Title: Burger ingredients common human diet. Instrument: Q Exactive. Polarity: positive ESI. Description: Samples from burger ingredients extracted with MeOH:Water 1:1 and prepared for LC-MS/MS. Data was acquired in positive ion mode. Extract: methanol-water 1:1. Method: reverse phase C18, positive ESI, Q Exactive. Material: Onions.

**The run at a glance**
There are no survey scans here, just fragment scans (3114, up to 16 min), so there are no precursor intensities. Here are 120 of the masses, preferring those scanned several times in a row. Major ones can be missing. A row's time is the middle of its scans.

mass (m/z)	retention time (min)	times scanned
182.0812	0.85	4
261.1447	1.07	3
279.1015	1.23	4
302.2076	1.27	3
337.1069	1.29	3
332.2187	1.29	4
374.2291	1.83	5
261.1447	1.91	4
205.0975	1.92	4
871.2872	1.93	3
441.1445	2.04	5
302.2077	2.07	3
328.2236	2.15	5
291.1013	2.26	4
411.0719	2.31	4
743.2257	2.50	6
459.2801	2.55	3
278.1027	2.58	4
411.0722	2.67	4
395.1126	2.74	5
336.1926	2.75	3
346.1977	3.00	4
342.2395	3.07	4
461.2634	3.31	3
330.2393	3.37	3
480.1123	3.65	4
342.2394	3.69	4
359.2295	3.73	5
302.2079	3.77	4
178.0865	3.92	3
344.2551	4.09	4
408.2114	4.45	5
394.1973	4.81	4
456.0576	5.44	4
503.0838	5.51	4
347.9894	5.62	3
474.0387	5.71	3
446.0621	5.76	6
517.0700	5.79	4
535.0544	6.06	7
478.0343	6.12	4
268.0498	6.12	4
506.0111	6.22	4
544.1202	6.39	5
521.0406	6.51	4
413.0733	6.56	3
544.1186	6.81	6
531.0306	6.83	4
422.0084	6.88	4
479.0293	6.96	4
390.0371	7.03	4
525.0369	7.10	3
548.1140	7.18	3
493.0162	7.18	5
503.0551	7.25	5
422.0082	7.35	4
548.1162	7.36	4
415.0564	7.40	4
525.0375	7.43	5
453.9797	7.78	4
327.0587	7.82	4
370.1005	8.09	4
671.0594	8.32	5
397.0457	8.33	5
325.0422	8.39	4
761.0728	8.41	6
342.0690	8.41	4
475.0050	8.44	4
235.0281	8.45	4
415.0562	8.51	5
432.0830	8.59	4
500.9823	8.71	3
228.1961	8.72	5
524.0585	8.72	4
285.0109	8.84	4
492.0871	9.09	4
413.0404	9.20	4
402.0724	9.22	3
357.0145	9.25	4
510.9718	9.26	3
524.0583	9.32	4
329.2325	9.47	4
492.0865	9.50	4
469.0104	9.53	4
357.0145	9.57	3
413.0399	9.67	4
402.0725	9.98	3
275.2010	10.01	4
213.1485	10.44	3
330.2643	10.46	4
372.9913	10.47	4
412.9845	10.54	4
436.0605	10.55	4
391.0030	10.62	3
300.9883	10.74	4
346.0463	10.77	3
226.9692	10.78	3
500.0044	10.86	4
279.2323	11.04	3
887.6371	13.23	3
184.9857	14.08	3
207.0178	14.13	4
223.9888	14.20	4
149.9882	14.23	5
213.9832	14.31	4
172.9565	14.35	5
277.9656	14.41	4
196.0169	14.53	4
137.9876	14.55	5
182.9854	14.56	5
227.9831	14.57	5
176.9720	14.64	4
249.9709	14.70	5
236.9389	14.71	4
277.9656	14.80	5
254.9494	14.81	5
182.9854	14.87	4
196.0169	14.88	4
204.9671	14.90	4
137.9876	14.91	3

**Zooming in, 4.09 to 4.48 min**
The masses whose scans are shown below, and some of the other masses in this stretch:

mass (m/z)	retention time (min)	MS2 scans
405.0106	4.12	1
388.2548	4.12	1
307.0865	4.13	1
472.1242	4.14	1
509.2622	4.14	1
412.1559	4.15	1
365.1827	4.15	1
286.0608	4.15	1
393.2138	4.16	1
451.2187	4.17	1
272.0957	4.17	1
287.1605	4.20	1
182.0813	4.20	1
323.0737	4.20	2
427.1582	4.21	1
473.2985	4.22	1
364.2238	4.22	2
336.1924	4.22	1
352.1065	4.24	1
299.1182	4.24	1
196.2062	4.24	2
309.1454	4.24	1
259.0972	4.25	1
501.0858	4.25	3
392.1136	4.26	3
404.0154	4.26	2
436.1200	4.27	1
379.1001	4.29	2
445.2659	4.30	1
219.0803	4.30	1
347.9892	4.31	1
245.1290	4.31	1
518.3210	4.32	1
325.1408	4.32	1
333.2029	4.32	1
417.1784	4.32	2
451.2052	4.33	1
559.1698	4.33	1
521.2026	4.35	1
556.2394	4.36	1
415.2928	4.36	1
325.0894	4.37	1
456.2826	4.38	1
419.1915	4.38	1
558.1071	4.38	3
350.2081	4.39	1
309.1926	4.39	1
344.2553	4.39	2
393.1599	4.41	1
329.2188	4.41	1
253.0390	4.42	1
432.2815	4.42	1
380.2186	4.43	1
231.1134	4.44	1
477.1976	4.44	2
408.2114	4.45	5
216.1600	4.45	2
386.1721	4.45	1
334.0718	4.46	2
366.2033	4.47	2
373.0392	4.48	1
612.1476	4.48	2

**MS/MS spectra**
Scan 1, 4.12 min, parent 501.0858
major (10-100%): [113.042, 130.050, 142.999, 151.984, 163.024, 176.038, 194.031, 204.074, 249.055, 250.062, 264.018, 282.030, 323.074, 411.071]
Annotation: By mass alone: 130.050 C5H8NO3+. Formula: undetermined. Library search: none.

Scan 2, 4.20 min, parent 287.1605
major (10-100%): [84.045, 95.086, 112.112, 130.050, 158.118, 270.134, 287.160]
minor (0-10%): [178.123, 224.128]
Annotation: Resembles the [M+H]+ spectrum of gamma-Glutamylleucine (CC(C)CC(NC(=O)CCC(N)C(=O)O)C(=O)O, m/z 261.1445); the precursor differs by +C2H2. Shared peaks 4, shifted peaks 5. That gives C13H22N2O5 ([M+H]+). Probably C2H2 more (two carbons and a double bond); the site is not known.
Peak assignments: 287.160: C13H23N2O5+ precursor; 270.134: C13H20NO5+ (NH3 lost); 224.128: C12H18NO3+ (CH5NO2 lost); 178.123: C11H16NO+; 158.118: C8H16NO2+; 130.050: C5H8NO3+; 112.112: C7H14N+; 84.045: C4H6NO+

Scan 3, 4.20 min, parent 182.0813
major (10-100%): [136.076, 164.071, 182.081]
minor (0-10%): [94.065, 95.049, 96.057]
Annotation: Level 3: related to the [M+H-H2O]+ ion of 3,4-dihydroxyphenylglycol, OCC(O)c1ccc(O)c(O)c1, with +CH3N (+29.0265 Da). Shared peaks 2, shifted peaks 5. That gives C9H12NO3+. Treat the relationship as a lead only.
Peak assignments: 182.081: C9H12NO3+ precursor; 164.071: C9H10NO2+ (H2O lost); 136.076: C8H10NO+ (CH2O2 lost); 95.049: C6H7O+ (C3H5NO2 lost)

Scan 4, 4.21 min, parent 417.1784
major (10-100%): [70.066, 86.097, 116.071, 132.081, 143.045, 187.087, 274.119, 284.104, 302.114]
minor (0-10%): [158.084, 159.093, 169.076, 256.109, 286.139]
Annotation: [M+H]+ of C20H24N4O6; probably NC(CC(=O)O)C(=O)NC(Cc1c[nH]c2ccccc12)C(=O)N1CCCC1C(=O)O or a near isomer. Likely class: Carboxylic acids and derivatives.
Peak assignments: 302.114: C15H16N3O4+; 286.139: C12H20N3O5+; 284.104: C15H14N3O3+; 274.119: C14H16N3O3+; 256.109: C14H14N3O2+; 187.087: C11H11N2O+; 169.076: C11H9N2+; 159.093: C10H11N2+; 143.045: C5H7N2O3+; 132.081: C9H10N+; 116.071: C5H10NO2+; 86.097: C5H12N+; 70.066: C4H8N+

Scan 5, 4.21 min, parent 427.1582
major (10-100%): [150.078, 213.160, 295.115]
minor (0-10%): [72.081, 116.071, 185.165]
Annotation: Tentatively CC(O)C(NC(=O)N(C)c1ncnc2c1ncn2C1OC(CO)C(O)C1O)C(=O)O (C16H22N6O8, [M+H]+). Likely class: Purine nucleosides.
Possible structures for C16H22N6O8 [M+H]+ (probability): CC(O)C(NC(=O)N(C)c1ncnc2c1ncn2C1OC(CO)C(O)C1O)C(=O)O, p=0.66; CN(C(=O)NC1OCC(O)C1O)c1ncnc2c1ncn2C1OC(CO)C(O)C1O, p=0.04; CC(O)C(NC(=O)N(C)c1ncnc2c1ncn2C1(CO)OCC(O)C1O)C(=O)O, p=0.03; something else, p=0.27
Peak assignments: 295.115: C11H15N6O4+; 150.078: C6H8N5+; 116.071: C5H10NO2+; 72.081: C4H10N+

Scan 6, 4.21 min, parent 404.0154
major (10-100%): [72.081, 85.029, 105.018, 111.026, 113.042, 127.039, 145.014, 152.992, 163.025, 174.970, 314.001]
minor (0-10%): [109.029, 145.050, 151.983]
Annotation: By mass alone: 145.050 C6H9O4+, 127.039 C6H7O3+, 109.029 C6H5O2+, 105.018 C3H5O4+, 85.029 C4H5O2+, 72.081 C4H10N+. Formula: undetermined. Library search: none.

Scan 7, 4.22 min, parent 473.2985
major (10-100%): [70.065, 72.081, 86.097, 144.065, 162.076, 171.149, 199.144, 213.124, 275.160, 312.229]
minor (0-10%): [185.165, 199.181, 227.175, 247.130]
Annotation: By mass alone: 171.149 C9H19N2O+, 162.076 C6H12NO4+, 144.065 C6H10NO3+, 86.097 C5H12N+, 72.081 C4H10N+, 70.065 C4H8N+. Possible markers: 86.097 (leucine or isoleucine immonium). Formula: undetermined. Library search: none.

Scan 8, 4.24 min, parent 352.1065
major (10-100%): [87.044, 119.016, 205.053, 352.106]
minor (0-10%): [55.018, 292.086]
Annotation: Formula only (level 4): ion C13H22NO8S+; adduct uncertain.
Peak assignments: 352.106: C13H22NO8S+ precursor; 292.086: C11H18NO6S+ (C2H4O2 lost); 205.053: C8H13O4S+; 119.016: C4H7O2S+; 87.044: C4H7O2+; 55.018: C3H3O+

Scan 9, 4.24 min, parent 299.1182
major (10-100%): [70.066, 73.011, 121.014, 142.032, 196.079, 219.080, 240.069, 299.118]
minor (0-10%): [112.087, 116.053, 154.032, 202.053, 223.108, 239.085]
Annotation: By mass alone: 112.087 C5H10N3+, 70.066 C4H8N+. Possible markers: 70.066 (proline immonium). Formula: undetermined. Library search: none.

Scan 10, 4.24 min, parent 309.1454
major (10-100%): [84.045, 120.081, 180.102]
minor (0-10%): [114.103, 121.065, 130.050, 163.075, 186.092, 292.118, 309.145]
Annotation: Ion C15H21N2O5+, likely [M+H]+ of C15H20N2O5; structure open. Likely class: Carboxylic acids and derivatives.
Possible structures for C15H20N2O5 [M+H]+ (probability): COC(=O)C(Cc1ccccc1)NC(=O)CCC(N)C(=O)O (in silico), p=0.23; something else, p=0.77
Peak assignments: 309.145: C15H21N2O5+ precursor; 292.118: C15H18NO5+ (NH3 lost); 186.092: C12H12NO+; 180.102: C10H14NO2+; 163.075: C10H11O2+; 130.050: C5H8NO3+; 121.065: C8H9O+; 120.081: C8H10N+; 84.045: C4H6NO+

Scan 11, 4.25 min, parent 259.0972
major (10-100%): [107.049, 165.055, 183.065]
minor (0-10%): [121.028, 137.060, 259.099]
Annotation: Composition C15H15O4+; not identified further.
Peak assignments: 259.099: C15H15O4+ precursor; 183.065: C9H11O4+ (C6H4 lost); 165.055: C9H9O3+ (C6H6O lost); 137.060: C8H9O2+; 121.028: C7H5O2+; 107.049: C7H7O+

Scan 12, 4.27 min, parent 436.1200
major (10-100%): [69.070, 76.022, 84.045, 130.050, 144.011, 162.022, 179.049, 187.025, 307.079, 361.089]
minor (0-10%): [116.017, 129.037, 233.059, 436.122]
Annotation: Precursor loses C2H5NO2 to 361.089. By mass alone: 130.050 C5H8NO3+, 84.045 C4H6NO+, 69.070 C5H9+. Formula: undetermined. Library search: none.

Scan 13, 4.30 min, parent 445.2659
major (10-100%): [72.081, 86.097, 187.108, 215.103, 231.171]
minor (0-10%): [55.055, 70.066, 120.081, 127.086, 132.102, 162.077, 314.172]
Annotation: Ion C20H37N4O7+, likely [M+H]+ of C20H36N4O7; structure open.
Peak assignments: 314.172: C14H24N3O5+; 231.171: C11H23N2O3+; 215.103: C9H15N2O4+; 187.108: C8H15N2O3+; 162.077: C6H12NO4+; 132.102: C6H14NO2+; 127.086: C6H11N2O+; 120.081: C8H10N+; 86.097: C5H12N+; 72.081: C4H10N+; 70.066: C4H8N+; 55.055: C4H7+

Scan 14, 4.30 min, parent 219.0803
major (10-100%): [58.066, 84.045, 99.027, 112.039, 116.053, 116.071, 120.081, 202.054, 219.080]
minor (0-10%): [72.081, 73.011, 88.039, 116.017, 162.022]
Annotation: Composition C8H15N2O3S+; not identified further.
Peak assignments: 219.080: C8H15N2O3S+ precursor; 202.054: C8H12NO3S+ (NH3 lost); 162.022: C5H8NO3S+ (C3H7N lost); 120.081: C8H10N+; 116.071: C5H10NO2+; 116.053: C5H10NS+; 116.017: C4H6NOS+; 112.039: C5H6NO2+; 99.027: C5H7S+; 88.039: C3H6NO2+; 84.045: C4H6NO+; 73.011: C3H5S+; 72.081: C4H10N+; 58.066: C3H8N+

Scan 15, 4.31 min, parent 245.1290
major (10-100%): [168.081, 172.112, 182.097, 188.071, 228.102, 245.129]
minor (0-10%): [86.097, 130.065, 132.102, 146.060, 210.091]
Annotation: Composition C14H17N2O2+; not identified further. Likely class: Harmala alkaloids.
Peak assignments: 245.129: C14H17N2O2+ precursor; 228.102: C14H14NO2+ (NH3 lost); 210.091: C14H12NO+ (H2O + NH3 lost); 188.071: C11H10NO2+ (C3H7N lost); 182.097: C13H12N+ (CH5NO2 lost); 172.112: C12H14N+ (C2H3NO2 lost); 168.081: C12H10N+ (C2H7NO2 lost); 146.060: C9H8NO+ (C5H9NO lost); 130.065: C9H8N+; 86.097: C5H12N+

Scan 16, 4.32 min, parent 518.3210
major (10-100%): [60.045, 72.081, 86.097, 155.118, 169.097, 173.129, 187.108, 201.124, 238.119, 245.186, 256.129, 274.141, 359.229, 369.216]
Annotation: By mass alone: 173.129 C8H17N2O2+, 169.097 C8H13N2O2+, 155.118 C8H15N2O+, 86.097 C5H12N+, 72.081 C4H10N+, 60.045 C2H6NO+. Possible markers: 86.097 (leucine or isoleucine immonium). Formula: undetermined. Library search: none.

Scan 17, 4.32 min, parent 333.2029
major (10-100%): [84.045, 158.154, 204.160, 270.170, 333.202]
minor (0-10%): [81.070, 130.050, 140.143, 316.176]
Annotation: Ion C15H29N2O6+, likely [M+H]+ of C15H28N2O6; structure open.
Possible structures for C15H28N2O6 [M+H]+ (probability): NC(CCC(=O)NC(CCCCCCCCO)C(=O)O)C(=O)O (in silico), p=0.21; something else, p=0.79
Peak assignments: 333.202: C15H29N2O6+ precursor; 316.176: C15H26NO6+ (NH3 lost); 270.170: C14H24NO4+ (CH5NO2 lost); 204.160: C10H22NO3+; 158.154: C9H20NO+; 140.143: C9H18N+; 130.050: C5H8NO3+; 84.045: C4H6NO+; 81.070: C6H9+

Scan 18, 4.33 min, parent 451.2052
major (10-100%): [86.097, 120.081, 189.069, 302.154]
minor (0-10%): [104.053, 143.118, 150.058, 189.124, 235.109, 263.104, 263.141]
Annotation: Ion C18H35N4O5S2+, likely [M+H]+ of C18H34N4O5S2; structure open.
Possible structures for C18H34N4O5S2 [M+H]+ (probability): CCC(C)C(NC(=O)CNC(=O)C(N)CCSC)C(=O)NC(CCSC)C(=O)O (in silico), p=0.12; CSCCC(N)C(=O)NCC(=O)NC(CC(C)C)C(=O)NC(CCSC)C(=O)O (in silico), p=0.03; something else, p=0.85
Peak assignments: 302.154: C13H24N3O3S+; 235.109: C12H15N2O3+; 189.124: C8H17N2O3+; 150.058: C5H12NO2S+; 143.118: C7H15N2O+; 120.081: C8H10N+; 104.053: C4H10NS+; 86.097: C5H12N+

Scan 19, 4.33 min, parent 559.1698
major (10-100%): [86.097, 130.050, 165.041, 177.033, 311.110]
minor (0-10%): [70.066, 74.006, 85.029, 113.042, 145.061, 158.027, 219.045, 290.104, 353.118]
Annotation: By mass alone: 165.041 C6H5N4O2+, 145.061 C5H9N2O3+, 130.050 C5H8NO3+, 86.097 C5H12N+, 85.029 C4H5O2+, 70.066 C4H8N+. Formula: undetermined. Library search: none.

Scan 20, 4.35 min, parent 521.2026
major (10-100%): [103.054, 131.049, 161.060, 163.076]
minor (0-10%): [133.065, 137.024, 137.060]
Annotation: Composition C26H33O11+; not identified further.
Peak assignments: 163.076: C10H11O2+; 161.060: C10H9O2+; 137.060: C8H9O2+; 137.024: C7H5O3+; 133.065: C9H9O+; 131.049: C9H7O+; 103.054: C8H7+

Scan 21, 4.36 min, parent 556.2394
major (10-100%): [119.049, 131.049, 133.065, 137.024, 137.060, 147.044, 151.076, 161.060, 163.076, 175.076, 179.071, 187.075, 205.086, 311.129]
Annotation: Composition C26H38NO12+; not identified further.
Peak assignments: 205.086: C12H13O3+; 187.075: C12H11O2+; 179.071: C10H11O3+; 175.076: C11H11O2+; 163.076: C10H11O2+; 161.060: C10H9O2+; 151.076: C9H11O2+; 147.044: C9H7O2+; 137.060: C8H9O2+; 137.024: C7H5O3+; 133.065: C9H9O+; 131.049: C9H7O+; 119.049: C8H7O+

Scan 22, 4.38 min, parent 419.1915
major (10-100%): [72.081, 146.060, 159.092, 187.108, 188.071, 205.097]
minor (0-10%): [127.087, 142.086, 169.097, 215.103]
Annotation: [M+H]+ of C20H26N4O6; probably CC(C)C(NC(=O)C(N)CC(=O)O)C(=O)NC(Cc1c[nH]c2ccccc12)C(=O)O or a near isomer. Likely class: Polypeptides.
Peak assignments: 215.103: C9H15N2O4+; 205.097: C11H13N2O2+; 188.071: C11H10NO2+; 187.108: C8H15N2O3+; 169.097: C8H13N2O2+; 159.092: C10H11N2+; 146.060: C9H8NO+; 142.086: C7H12NO2+; 127.087: C6H11N2O+; 72.081: C4H10N+

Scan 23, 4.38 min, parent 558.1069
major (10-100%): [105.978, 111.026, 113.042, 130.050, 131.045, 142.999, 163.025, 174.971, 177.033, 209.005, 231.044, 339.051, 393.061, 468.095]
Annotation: By mass alone: 130.050 C5H8NO3+. Formula: undetermined. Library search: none.

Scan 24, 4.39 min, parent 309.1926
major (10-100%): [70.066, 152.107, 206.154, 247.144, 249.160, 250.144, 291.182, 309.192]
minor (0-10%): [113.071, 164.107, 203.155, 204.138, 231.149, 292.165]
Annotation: Ion C15H25N4O3+, likely [M+H]+ of C15H24N4O3; structure open.
Peak assignments: 309.192: C15H25N4O3+ precursor; 292.165: C15H22N3O3+ (NH3 lost); 291.182: C15H23N4O2+ (H2O lost); 250.144: C14H20NO3+ (CH5N3 lost); 249.160: C14H21N2O2+ (CH4N2O lost); 247.144: C14H19N2O2+ (CH6N2O lost); 231.149: C14H19N2O+ (CH6N2O2 lost); 206.154: C13H20NO+; 204.138: C13H18NO+; 203.155: C13H19N2+; 164.107: C10H14NO+; 152.107: C9H14NO+; 113.071: C5H9N2O+; 70.066: C4H8N+

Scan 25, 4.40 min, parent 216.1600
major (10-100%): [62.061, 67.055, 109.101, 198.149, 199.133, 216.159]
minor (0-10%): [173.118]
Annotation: Ion C11H22NO3+, likely [M+H]+ of C11H21NO3; structure open. Likely class: Organonitrogen compounds.
Possible structures for C11H21NO3 [M+H]+ (probability): O=CCCCCCCCC(=O)NCCO (in silico), p=0.11; CC(=O)CCCCCCC(=O)NCCO (in silico), p=0.07; something else, p=0.82
Peak assignments: 216.159: C11H22NO3+ precursor; 199.133: C11H19O3+ (NH3 lost); 198.149: C11H20NO2+ (H2O lost); 173.118: C9H17O3+ (C2H5N lost); 109.101: C8H13+; 67.055: C5H7+; 62.061: C2H8NO+

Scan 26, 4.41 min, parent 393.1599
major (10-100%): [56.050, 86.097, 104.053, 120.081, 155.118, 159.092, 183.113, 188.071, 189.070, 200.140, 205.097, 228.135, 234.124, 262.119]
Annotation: [M+H]+ of C18H24N4O4S; probably CSCCC(N)C(=O)NCC(=O)NC(Cc1c[nH]c2ccccc12)C(=O)O or a near isomer. Likely class: Carboxylic acids and derivatives.
Peak assignments: 262.119: C13H16N3O3+; 234.124: C12H16N3O2+; 228.135: C10H18N3O3+; 205.097: C11H13N2O2+; 200.140: C9H18N3O2+; 188.071: C11H10NO2+; 183.113: C9H15N2O2+; 159.092: C10H11N2+; 155.118: C8H15N2O+; 120.081: C8H10N+; 104.053: C4H10NS+; 86.097: C5H12N+; 56.050: C3H6N+

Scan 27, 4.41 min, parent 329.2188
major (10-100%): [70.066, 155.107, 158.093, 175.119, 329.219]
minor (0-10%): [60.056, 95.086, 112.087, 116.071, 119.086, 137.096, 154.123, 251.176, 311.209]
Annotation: Level 3: related to the [M+H]+ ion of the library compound, CCCC=CC(=O)NC(CCCNC(=N)N)C(=O)O, with +C3H6O (+58.0419 Da). 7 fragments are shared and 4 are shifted. Ion C15H29N4O4+, neutral C15H28N4O4. The scaffold is a hypothesis.
Peak assignments: 329.219: C15H29N4O4+ precursor; 311.209: C15H27N4O3+ (H2O lost); 251.176: C14H23N2O2+ (CH6N2O2 lost); 175.119: C6H15N4O2+; 158.093: C6H12N3O2+; 155.107: C9H15O2+; 137.096: C9H13O+; 116.071: C5H10NO2+; 112.087: C5H10N3+; 70.066: C4H8N+

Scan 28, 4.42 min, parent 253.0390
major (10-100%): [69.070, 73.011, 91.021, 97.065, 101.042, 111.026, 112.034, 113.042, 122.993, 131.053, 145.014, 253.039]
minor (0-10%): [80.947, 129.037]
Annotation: Ion C9H17O2S3+, likely [M+H]+ of C9H16O2S3; structure open.
Peak assignments: 253.039: C9H17O2S3+ precursor; 145.014: C6H9S2+; 131.053: C6H11OS+; 129.037: C6H9OS+; 122.993: C3H7OS2+; 113.042: C6H9S+; 111.026: C6H7S+; 101.042: C5H9S+; 97.065: C6H9O+; 91.021: C3H7OS+; 80.947: HOS2+; 73.011: C3H5S+; 69.070: C5H9+

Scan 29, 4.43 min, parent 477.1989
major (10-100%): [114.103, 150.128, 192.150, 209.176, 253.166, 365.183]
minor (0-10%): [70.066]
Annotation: By mass alone: 150.128 C10H16N+, 114.103 C5H12N3+. Candidate ion formulas, none certain: C22H29N4O8+ 0.40. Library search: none.

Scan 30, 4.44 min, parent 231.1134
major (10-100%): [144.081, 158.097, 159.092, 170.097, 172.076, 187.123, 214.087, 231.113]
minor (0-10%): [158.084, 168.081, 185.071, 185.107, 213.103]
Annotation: Ion C13H15N2O2+, likely [M+H]+ of C13H14N2O2; structure open.
Peak assignments: 231.113: C13H15N2O2+ precursor; 214.087: C13H12NO2+ (NH3 lost); 213.103: C13H13N2O+ (H2O lost); 187.123: C12H15N2+ (CO2 lost); 185.107: C12H13N2+ (CH2O2 lost); 185.071: C11H9N2O+ (C2H6O lost); 172.076: C11H10NO+ (C2H5NO lost); 170.097: C12H12N+ (CH3NO2 lost); 168.081: C12H10N+ (CH5NO2 lost); 159.092: C10H11N2+ (C3H4O2 lost); 158.097: C11H12N+ (C2H3NO2 lost); 144.081: C10H10N+ (C3H5NO2 lost)

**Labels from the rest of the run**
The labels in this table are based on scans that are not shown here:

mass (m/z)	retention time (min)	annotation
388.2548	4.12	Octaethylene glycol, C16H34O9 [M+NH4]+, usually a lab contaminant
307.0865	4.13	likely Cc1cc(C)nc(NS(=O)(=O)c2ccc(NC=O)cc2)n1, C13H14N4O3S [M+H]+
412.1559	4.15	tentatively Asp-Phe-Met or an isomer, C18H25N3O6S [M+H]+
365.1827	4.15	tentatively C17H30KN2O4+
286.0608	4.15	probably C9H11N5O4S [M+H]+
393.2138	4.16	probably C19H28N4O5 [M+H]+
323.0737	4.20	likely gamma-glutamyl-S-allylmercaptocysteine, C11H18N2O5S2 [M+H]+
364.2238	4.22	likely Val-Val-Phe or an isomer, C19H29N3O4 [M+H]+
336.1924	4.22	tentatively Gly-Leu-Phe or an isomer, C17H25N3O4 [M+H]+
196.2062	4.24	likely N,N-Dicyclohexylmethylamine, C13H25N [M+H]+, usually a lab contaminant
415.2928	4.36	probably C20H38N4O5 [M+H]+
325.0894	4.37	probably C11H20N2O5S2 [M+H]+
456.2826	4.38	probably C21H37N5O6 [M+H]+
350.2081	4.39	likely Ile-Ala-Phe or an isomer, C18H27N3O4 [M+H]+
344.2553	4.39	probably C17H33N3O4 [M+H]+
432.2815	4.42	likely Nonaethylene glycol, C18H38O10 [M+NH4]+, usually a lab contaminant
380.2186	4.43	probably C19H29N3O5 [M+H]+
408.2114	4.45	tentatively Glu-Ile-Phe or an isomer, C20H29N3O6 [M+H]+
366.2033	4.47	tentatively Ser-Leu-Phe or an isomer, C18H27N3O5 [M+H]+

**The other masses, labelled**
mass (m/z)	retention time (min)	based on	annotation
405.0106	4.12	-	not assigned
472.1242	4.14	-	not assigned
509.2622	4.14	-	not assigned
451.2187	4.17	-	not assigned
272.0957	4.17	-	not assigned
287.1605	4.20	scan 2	probably C13H22N2O5 [M+H]+
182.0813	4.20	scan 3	C9H12NO3+
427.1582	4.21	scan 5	tentatively CC(O)C(NC(=O)N(C)c1ncnc2c1ncn2C1OC(CO)C(O)C1O)C(=O)O, C16H22N6O8 [M+H]+
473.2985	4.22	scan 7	not assigned
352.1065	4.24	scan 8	C13H22NO8S+
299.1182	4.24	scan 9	not assigned
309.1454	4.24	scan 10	probably C15H20N2O5 [M+H]+
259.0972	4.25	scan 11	C15H15O4+
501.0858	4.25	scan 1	not assigned
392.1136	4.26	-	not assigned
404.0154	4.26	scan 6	not assigned
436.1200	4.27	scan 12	not assigned
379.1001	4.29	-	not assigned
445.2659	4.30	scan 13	probably C20H36N4O7 [M+H]+
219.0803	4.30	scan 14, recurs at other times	C8H15N2O3S+ (perhaps background, or a peak's tail)
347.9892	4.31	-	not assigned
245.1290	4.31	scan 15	C14H17N2O2+
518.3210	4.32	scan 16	not assigned
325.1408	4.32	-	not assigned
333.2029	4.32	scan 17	probably C15H28N2O6 [M+H]+
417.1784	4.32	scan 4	likely NC(CC(=O)O)C(=O)NC(Cc1c[nH]c2ccccc12)C(=O)N1CCCC1C(=O)O or an isomer, C20H24N4O6 [M+H]+
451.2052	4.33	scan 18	probably C18H34N4O5S2 [M+H]+
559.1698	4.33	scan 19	not assigned
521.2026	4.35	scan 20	C26H33O11+
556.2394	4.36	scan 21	C26H38NO12+
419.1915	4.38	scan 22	likely CC(C)C(NC(=O)C(N)CC(=O)O)C(=O)NC(Cc1c[nH]c2ccccc12)C(=O)O or an isomer, C20H26N4O6 [M+H]+
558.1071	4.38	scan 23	not assigned
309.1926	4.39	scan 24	probably C15H24N4O3 [M+H]+
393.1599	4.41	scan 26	likely CSCCC(N)C(=O)NCC(=O)NC(Cc1c[nH]c2ccccc12)C(=O)O or an isomer, C18H24N4O4S [M+H]+
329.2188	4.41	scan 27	probably C15H28N4O4 [M+H]+
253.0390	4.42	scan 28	probably C9H16O2S3 [M+H]+
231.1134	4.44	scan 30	probably C13H14N2O2 [M+H]+
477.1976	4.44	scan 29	not assigned
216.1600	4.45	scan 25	probably C11H21NO3 [M+H]+
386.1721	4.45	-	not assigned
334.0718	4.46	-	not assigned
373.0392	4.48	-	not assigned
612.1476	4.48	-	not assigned